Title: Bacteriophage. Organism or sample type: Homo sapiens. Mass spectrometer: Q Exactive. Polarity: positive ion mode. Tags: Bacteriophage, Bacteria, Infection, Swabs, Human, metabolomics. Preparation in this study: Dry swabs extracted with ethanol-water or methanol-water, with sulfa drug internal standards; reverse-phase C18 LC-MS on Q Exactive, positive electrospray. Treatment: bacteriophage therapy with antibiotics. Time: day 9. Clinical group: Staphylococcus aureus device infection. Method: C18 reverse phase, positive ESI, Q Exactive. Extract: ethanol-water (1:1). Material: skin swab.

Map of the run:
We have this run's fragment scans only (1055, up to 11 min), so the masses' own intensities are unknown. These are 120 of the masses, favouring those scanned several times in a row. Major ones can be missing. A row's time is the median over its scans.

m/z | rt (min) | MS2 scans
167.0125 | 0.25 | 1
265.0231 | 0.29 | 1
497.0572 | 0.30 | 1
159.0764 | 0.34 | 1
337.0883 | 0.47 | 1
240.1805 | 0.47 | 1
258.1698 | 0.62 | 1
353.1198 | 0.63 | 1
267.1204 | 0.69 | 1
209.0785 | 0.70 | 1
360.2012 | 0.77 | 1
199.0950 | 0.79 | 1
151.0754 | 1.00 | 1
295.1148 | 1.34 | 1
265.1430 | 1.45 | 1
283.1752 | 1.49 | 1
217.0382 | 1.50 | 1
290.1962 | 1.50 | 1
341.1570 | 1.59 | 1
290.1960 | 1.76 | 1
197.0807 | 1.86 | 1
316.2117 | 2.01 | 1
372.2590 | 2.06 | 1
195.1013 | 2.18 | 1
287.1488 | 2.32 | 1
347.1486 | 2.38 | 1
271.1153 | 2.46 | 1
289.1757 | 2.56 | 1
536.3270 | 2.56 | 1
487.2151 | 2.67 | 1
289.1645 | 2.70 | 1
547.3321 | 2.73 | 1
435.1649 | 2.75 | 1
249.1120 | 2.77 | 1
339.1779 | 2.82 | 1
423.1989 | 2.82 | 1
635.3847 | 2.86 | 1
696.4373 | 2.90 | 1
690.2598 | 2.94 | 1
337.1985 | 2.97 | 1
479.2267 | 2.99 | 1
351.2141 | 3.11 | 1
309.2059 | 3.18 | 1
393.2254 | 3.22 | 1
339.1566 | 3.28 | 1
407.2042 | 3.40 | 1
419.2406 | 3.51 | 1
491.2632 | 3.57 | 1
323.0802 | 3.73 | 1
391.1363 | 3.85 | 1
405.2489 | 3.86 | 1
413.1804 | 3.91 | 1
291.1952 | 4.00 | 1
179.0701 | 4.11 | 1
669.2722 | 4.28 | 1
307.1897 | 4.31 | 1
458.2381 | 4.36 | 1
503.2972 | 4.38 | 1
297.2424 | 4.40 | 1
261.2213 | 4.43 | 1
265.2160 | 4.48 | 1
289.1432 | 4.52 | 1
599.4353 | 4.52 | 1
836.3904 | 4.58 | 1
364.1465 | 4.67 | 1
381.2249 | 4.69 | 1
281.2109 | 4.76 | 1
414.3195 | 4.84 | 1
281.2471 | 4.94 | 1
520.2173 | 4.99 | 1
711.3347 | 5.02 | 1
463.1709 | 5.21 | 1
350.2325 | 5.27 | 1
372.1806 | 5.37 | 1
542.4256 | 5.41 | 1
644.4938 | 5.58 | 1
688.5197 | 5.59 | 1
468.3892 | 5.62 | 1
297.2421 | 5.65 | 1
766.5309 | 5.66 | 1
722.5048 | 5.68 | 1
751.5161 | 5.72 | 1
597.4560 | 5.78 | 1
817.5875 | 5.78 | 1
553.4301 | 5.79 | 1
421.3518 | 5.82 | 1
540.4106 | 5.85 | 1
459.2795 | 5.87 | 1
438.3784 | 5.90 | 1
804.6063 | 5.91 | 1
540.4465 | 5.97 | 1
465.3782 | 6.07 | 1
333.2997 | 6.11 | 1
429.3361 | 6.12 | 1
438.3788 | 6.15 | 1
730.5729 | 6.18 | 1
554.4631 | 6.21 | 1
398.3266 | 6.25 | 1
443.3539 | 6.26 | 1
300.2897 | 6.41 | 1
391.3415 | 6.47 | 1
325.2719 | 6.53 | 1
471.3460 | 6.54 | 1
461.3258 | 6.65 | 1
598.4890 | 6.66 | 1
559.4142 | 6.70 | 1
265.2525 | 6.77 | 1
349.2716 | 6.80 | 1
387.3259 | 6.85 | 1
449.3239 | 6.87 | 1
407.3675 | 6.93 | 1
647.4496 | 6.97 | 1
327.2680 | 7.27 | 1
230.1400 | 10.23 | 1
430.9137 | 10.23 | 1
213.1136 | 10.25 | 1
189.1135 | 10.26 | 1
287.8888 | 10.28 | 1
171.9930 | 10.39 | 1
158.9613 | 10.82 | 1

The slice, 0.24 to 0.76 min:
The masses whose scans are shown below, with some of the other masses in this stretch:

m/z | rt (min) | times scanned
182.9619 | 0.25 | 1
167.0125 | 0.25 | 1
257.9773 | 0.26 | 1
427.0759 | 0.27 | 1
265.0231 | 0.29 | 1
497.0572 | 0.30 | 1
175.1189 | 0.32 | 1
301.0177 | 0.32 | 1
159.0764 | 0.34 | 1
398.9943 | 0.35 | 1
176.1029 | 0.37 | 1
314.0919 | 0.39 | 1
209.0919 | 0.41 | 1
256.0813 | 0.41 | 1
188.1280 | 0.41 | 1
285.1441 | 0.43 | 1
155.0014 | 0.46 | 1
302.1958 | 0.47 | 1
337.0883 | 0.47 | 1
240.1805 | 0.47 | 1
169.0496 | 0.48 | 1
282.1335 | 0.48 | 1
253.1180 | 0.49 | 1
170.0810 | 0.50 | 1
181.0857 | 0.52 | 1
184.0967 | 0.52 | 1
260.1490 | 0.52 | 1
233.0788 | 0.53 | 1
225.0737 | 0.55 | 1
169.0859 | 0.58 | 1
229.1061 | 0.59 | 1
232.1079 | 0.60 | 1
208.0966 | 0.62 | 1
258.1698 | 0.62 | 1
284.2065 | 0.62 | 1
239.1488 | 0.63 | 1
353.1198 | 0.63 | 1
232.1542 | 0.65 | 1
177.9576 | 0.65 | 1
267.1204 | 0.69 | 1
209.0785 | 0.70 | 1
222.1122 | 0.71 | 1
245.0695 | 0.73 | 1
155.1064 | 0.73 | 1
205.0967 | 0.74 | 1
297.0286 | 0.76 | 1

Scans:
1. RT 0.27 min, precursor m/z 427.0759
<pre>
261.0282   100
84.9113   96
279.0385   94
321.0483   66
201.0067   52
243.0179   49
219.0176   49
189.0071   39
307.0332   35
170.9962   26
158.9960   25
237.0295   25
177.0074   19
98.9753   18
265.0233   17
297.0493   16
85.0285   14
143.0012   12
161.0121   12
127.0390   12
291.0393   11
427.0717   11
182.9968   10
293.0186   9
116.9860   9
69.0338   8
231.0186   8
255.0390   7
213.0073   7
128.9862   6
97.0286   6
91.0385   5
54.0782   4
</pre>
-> Losses from the precursor: C6H10O5 to 265.0233. By mass alone: 127.0390 C6H7O3+, 97.0286 C5H5O2+, 85.0285 C4H5O2+, 69.0338 C4H5O+.

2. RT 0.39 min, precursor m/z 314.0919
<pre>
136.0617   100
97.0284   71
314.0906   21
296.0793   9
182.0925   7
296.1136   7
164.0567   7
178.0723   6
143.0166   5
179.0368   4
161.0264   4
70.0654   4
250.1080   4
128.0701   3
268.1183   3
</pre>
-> Fragment formulas: 182.0925 C8H12N3O2+, 178.0723 C7H8N5O+, 164.0567 C6H6N5O+, 143.0166 C6H7O2S+, 136.0617 C5H6N5+, 97.0284 C5H5O2+. [M+H]+ of C11H15N5O4S, probably 5'-Deoxy-5'-(methylsulfinyl)adenosine, C[S+]([O-])CC1OC(n2cnc3c(N)ncnc32)C(O)C1O. Class: 5'-deoxyribonucleosides.
Chance of each structure for C11H15N5O4S [M+H]+: 5'-Deoxy-5'-(methylsulfinyl)adenosine, C[S+]([O-])CC1OC(n2cnc3c(N)ncnc32)C(O)C1O (0.70) | none of these (0.30)

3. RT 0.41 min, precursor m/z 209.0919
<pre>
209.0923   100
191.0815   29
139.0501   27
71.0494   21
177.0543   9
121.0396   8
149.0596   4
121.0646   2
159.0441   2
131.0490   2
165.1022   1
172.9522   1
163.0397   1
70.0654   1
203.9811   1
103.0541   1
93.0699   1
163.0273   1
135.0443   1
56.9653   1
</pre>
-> Assigned product ions: 191.0815 C10H11N2O2+, 149.0596 C9H9O2+, 139.0501 C6H7N2O2+, 121.0646 C8H9O+, 121.0396 C6H5N2O+, 71.0494 C4H7O+. Likely formula C10H12N2O3 ([M+H]+, ion C10H13N2O3+).
Chance of each structure for C10H12N2O3 [M+H]+: 2-(butanoylamino)pyridine-3-carboxylic acid, CCCC(=O)Nc1ncccc1C(=O)O (0.45) | 2-(2-methylpropanoylamino)pyridine-3-carboxylic acid, CC(C)C(=O)Nc1ncccc1C(=O)O (0.17) | none of these (0.38)

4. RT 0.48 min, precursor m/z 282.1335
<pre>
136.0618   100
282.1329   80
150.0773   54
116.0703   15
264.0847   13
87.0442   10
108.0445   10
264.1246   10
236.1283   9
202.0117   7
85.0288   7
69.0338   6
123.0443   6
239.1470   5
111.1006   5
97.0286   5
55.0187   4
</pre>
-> Ion formula probably C14H20NO5+. This scan alone may not settle the call.

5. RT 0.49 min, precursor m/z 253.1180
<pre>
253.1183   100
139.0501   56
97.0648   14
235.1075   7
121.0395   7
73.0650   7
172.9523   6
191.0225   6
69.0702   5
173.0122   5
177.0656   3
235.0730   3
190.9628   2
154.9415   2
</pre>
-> Fragments: 139.0501 C6H7N2O2+, 97.0648 C6H9O+. Likely formula C12H16N2O4 ([M+H]+, ion C12H17N2O4+).

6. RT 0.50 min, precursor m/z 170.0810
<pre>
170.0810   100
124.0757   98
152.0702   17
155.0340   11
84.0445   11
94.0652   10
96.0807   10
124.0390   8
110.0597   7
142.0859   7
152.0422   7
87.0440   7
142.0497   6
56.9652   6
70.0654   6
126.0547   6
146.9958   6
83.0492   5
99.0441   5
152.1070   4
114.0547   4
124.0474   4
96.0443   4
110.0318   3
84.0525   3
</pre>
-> The ion is C8H12NO3+.

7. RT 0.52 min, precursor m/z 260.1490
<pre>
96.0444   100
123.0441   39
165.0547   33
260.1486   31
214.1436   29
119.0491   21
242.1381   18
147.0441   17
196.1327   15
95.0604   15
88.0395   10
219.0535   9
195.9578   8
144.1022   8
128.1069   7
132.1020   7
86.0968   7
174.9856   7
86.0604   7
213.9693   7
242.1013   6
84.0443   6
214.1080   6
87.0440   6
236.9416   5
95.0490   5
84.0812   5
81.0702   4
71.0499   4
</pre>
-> Fragment formulas: 242.1381 C12H20NO4+, 214.1436 C11H20NO3+, 165.0547 C9H9O3+, 123.0441 C7H7O2+, 119.0491 C8H7O+, 96.0444 C5H6NO+. The ion is C12H22NO5+. Class: Carboxylic acids and derivatives.

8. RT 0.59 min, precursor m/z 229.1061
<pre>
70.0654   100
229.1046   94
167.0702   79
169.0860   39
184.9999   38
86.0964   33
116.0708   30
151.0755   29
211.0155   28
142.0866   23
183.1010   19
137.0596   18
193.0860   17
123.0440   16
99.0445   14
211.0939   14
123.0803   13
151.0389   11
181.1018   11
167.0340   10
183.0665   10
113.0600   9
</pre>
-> Losses from the precursor: 2 H2O to 193.0860, CH2O2 to 183.1010, CH4S to 181.1018, C2H4O2 to 169.0860. By mass alone: 151.0755 C9H11O2+, 123.0440 C7H7O2+, 99.0445 C5H7O2+, 86.0964 C5H12N+, 70.0654 C4H8N+. Commonly read as 86.0964 (leucine or isoleucine immonium), 70.0654 (proline immonium), though other structures fit.

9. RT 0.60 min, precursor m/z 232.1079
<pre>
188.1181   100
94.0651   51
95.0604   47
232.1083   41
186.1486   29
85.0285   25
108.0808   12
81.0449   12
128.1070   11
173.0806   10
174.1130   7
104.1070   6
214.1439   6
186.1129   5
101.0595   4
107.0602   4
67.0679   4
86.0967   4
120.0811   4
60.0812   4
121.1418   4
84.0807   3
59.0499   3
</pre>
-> Assigned ions: 188.1181 C11H14N3+, 108.0808 C7H10N+, 95.0604 C5H7N2+, 94.0651 C6H8N+, 85.0285 C4H5O2+, 81.0449 C4H5N2+. The ion is C12H14N3O2+.

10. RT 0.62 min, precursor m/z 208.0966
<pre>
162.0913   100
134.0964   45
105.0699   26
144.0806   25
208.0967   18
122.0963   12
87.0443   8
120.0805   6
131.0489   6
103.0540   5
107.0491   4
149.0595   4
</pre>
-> Peaks explained: 162.0913 C10H12NO+, 144.0806 C10H10N+, 120.0805 C8H10N+, 105.0699 C8H9+. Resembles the [M+H]+ spectrum of a known compound (CC(O)CNC(Cc1ccccc1)C(=O)O, m/z 224.1281); the precursor differs by -CH4. 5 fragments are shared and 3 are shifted. Formula C11H13NO3, [M+H]+. The scaffold is a hypothesis.

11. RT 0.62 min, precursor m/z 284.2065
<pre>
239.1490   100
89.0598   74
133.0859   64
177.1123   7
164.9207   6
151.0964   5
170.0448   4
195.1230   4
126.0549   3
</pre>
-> Losses from the precursor: C2H7N to 239.1490. Assigned ions: 239.1490 C10H23O6+, 151.0964 C6H15O4+, 133.0859 C6H13O3+, 89.0598 C4H9O2+. Tentatively 3,6,9,12,15-Pentaoxaheptadecan-1-ol, CCOCCOCCOCCOCCOCCO (C12H26O6, [M+NH4]+). Class: Organooxygen compounds.
Chance of each structure for C12H26O6 [M+NH4]+: 3,6,9,12,15-Pentaoxaheptadecan-1-ol, CCOCCOCCOCCOCCOCCO (0.54) | none of these (0.46)

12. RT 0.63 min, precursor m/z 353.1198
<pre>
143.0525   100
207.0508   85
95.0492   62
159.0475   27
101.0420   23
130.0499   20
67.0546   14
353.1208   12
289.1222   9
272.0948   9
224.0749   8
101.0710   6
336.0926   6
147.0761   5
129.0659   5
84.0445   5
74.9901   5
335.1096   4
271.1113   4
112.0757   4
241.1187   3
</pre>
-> Peaks explained: 207.0508 C8H15O2S2+, 143.0525 C7H11OS+. Likely formula C13H24N2O5S2 ([M+H]+, ion C13H25N2O5S2+). Class: Carboxylic acids and derivatives.

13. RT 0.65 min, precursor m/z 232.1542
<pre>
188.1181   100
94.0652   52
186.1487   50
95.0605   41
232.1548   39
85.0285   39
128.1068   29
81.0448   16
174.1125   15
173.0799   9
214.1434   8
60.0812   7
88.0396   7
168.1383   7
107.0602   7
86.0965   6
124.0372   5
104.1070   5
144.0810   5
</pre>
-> Losses from the precursor: CH2O2 to 186.1487. Assigned product ions: 186.1487 C10H20NO2+, 174.1125 C8H16NO3+, 173.0799 C8H13O4+, 128.1068 C7H14NO+, 94.0652 C6H8N+, 85.0285 C4H5O2+. Ion formula probably C11H22NO4+.

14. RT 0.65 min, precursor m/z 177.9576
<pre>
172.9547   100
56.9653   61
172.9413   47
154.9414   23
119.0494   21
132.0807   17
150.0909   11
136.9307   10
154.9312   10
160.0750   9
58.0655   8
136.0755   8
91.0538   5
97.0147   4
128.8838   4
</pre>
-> Reads as inorganic or metal-containing ion.

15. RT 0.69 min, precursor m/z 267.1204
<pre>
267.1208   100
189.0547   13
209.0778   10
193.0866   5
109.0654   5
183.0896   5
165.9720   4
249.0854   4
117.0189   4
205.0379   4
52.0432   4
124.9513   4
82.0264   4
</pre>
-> Ion formula probably C12H20NaO5+. This scan alone may not settle the call.

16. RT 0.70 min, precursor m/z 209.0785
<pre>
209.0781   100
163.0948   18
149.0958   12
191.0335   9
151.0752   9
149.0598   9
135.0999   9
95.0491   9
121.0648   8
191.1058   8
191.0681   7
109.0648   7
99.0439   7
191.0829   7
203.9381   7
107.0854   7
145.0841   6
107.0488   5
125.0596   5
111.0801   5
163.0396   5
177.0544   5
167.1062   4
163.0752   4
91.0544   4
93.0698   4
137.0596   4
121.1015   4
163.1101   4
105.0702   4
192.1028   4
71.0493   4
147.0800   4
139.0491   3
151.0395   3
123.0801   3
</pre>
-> Losses from the precursor: H2O to 191.0681. Ion formula probably C9H14NaO4+. This scan alone may not settle the call.

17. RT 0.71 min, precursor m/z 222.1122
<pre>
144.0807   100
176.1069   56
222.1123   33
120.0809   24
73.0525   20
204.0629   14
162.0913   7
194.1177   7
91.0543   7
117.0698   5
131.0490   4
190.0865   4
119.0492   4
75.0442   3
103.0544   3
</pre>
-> Assigned ions: 176.1069 C11H14NO+, 162.0913 C10H12NO+, 144.0807 C10H10N+, 120.0809 C8H10N+. The ion is C12H16NO3+. Class: Carboxylic acids and derivatives.
Chance of each structure for C12H17NO4 [M+H-H2O]+: CC(NC(Cc1ccccc1)C(=O)O)C(O)O (0.18) | none of these (0.82)

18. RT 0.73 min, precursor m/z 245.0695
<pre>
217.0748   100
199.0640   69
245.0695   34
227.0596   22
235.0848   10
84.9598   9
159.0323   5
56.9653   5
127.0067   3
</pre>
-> Reads as metal adduct ion.

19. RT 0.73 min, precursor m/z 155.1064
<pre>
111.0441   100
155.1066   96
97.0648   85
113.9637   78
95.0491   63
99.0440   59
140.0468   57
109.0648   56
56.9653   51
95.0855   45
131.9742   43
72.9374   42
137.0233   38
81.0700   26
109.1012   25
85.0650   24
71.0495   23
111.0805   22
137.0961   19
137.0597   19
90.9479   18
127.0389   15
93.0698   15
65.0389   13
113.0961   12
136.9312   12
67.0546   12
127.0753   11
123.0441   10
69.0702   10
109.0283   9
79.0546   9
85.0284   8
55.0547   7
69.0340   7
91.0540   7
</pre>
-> Losses from the precursor: CH2O2 to 109.1012, C2H6O to 109.0648, C4H8 to 99.0440, C2H4O2 to 95.0855. Fragments: 111.0441 C6H7O2+, 109.0648 C7H9O+, 99.0440 C5H7O2+, 97.0648 C6H9O+, 95.0855 C7H11+, 95.0491 C6H7O+. Likely formula C9H14O2 ([M+H]+, ion C9H15O2+).

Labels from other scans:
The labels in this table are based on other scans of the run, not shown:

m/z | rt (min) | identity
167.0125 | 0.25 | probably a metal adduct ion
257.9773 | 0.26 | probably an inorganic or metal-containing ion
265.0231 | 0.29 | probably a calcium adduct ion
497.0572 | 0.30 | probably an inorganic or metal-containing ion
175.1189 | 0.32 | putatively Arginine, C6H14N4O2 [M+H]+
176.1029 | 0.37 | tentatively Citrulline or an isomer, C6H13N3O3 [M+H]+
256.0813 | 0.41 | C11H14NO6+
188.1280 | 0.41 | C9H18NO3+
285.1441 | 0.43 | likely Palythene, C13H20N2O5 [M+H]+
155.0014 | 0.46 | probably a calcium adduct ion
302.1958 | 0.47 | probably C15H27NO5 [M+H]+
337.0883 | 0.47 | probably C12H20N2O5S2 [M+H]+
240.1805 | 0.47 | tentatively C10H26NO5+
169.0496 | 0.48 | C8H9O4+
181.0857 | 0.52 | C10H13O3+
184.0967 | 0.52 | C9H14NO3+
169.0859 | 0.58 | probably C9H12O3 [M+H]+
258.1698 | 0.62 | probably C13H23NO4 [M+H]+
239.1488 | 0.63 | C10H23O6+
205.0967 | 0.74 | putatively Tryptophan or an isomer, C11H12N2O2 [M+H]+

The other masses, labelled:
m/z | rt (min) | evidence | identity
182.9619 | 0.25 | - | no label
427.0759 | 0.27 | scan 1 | no label
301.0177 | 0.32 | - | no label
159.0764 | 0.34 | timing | probably [M+H-NH3]+ of the molecule that gives 176.1029 (tentatively Citrulline or an isomer)
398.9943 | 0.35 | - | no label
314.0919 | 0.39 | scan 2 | likely 5'-Deoxy-5'-(methylsulfinyl)adenosine, C11H15N5O4S [M+H]+
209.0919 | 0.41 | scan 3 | probably C10H12N2O3 [M+H]+
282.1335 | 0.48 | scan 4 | tentatively C14H20NO5+
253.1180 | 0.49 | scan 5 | probably C12H16N2O4 [M+H]+
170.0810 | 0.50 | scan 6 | C8H12NO3+
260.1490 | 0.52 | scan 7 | C12H22NO5+
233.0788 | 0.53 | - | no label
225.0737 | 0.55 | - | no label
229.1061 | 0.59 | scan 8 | no label
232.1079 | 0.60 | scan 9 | C12H14N3O2+
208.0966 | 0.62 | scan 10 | probably C11H13NO3 [M+H]+
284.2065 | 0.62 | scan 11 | tentatively 3,6,9,12,15-Pentaoxaheptadecan-1-ol, C12H26O6 [M+NH4]+, usually a lab contaminant
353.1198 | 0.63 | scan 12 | probably C13H24N2O5S2 [M+H]+
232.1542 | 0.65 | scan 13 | tentatively C11H22NO4+
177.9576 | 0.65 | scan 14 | probably an inorganic or metal-containing ion
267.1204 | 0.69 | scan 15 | tentatively C12H20NaO5+
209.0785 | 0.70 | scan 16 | tentatively C9H14NaO4+
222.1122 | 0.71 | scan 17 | C12H16NO3+
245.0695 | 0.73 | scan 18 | probably a metal adduct ion
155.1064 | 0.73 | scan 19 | probably C9H14O2 [M+H]+
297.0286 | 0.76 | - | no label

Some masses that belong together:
- At 0.37 min, 2 masses probably come from one molecule, tentatively Citrulline or an isomer (C6H13N3O3): 176.1029 [M+H]+ and 159.0764 [M+H-NH3]+.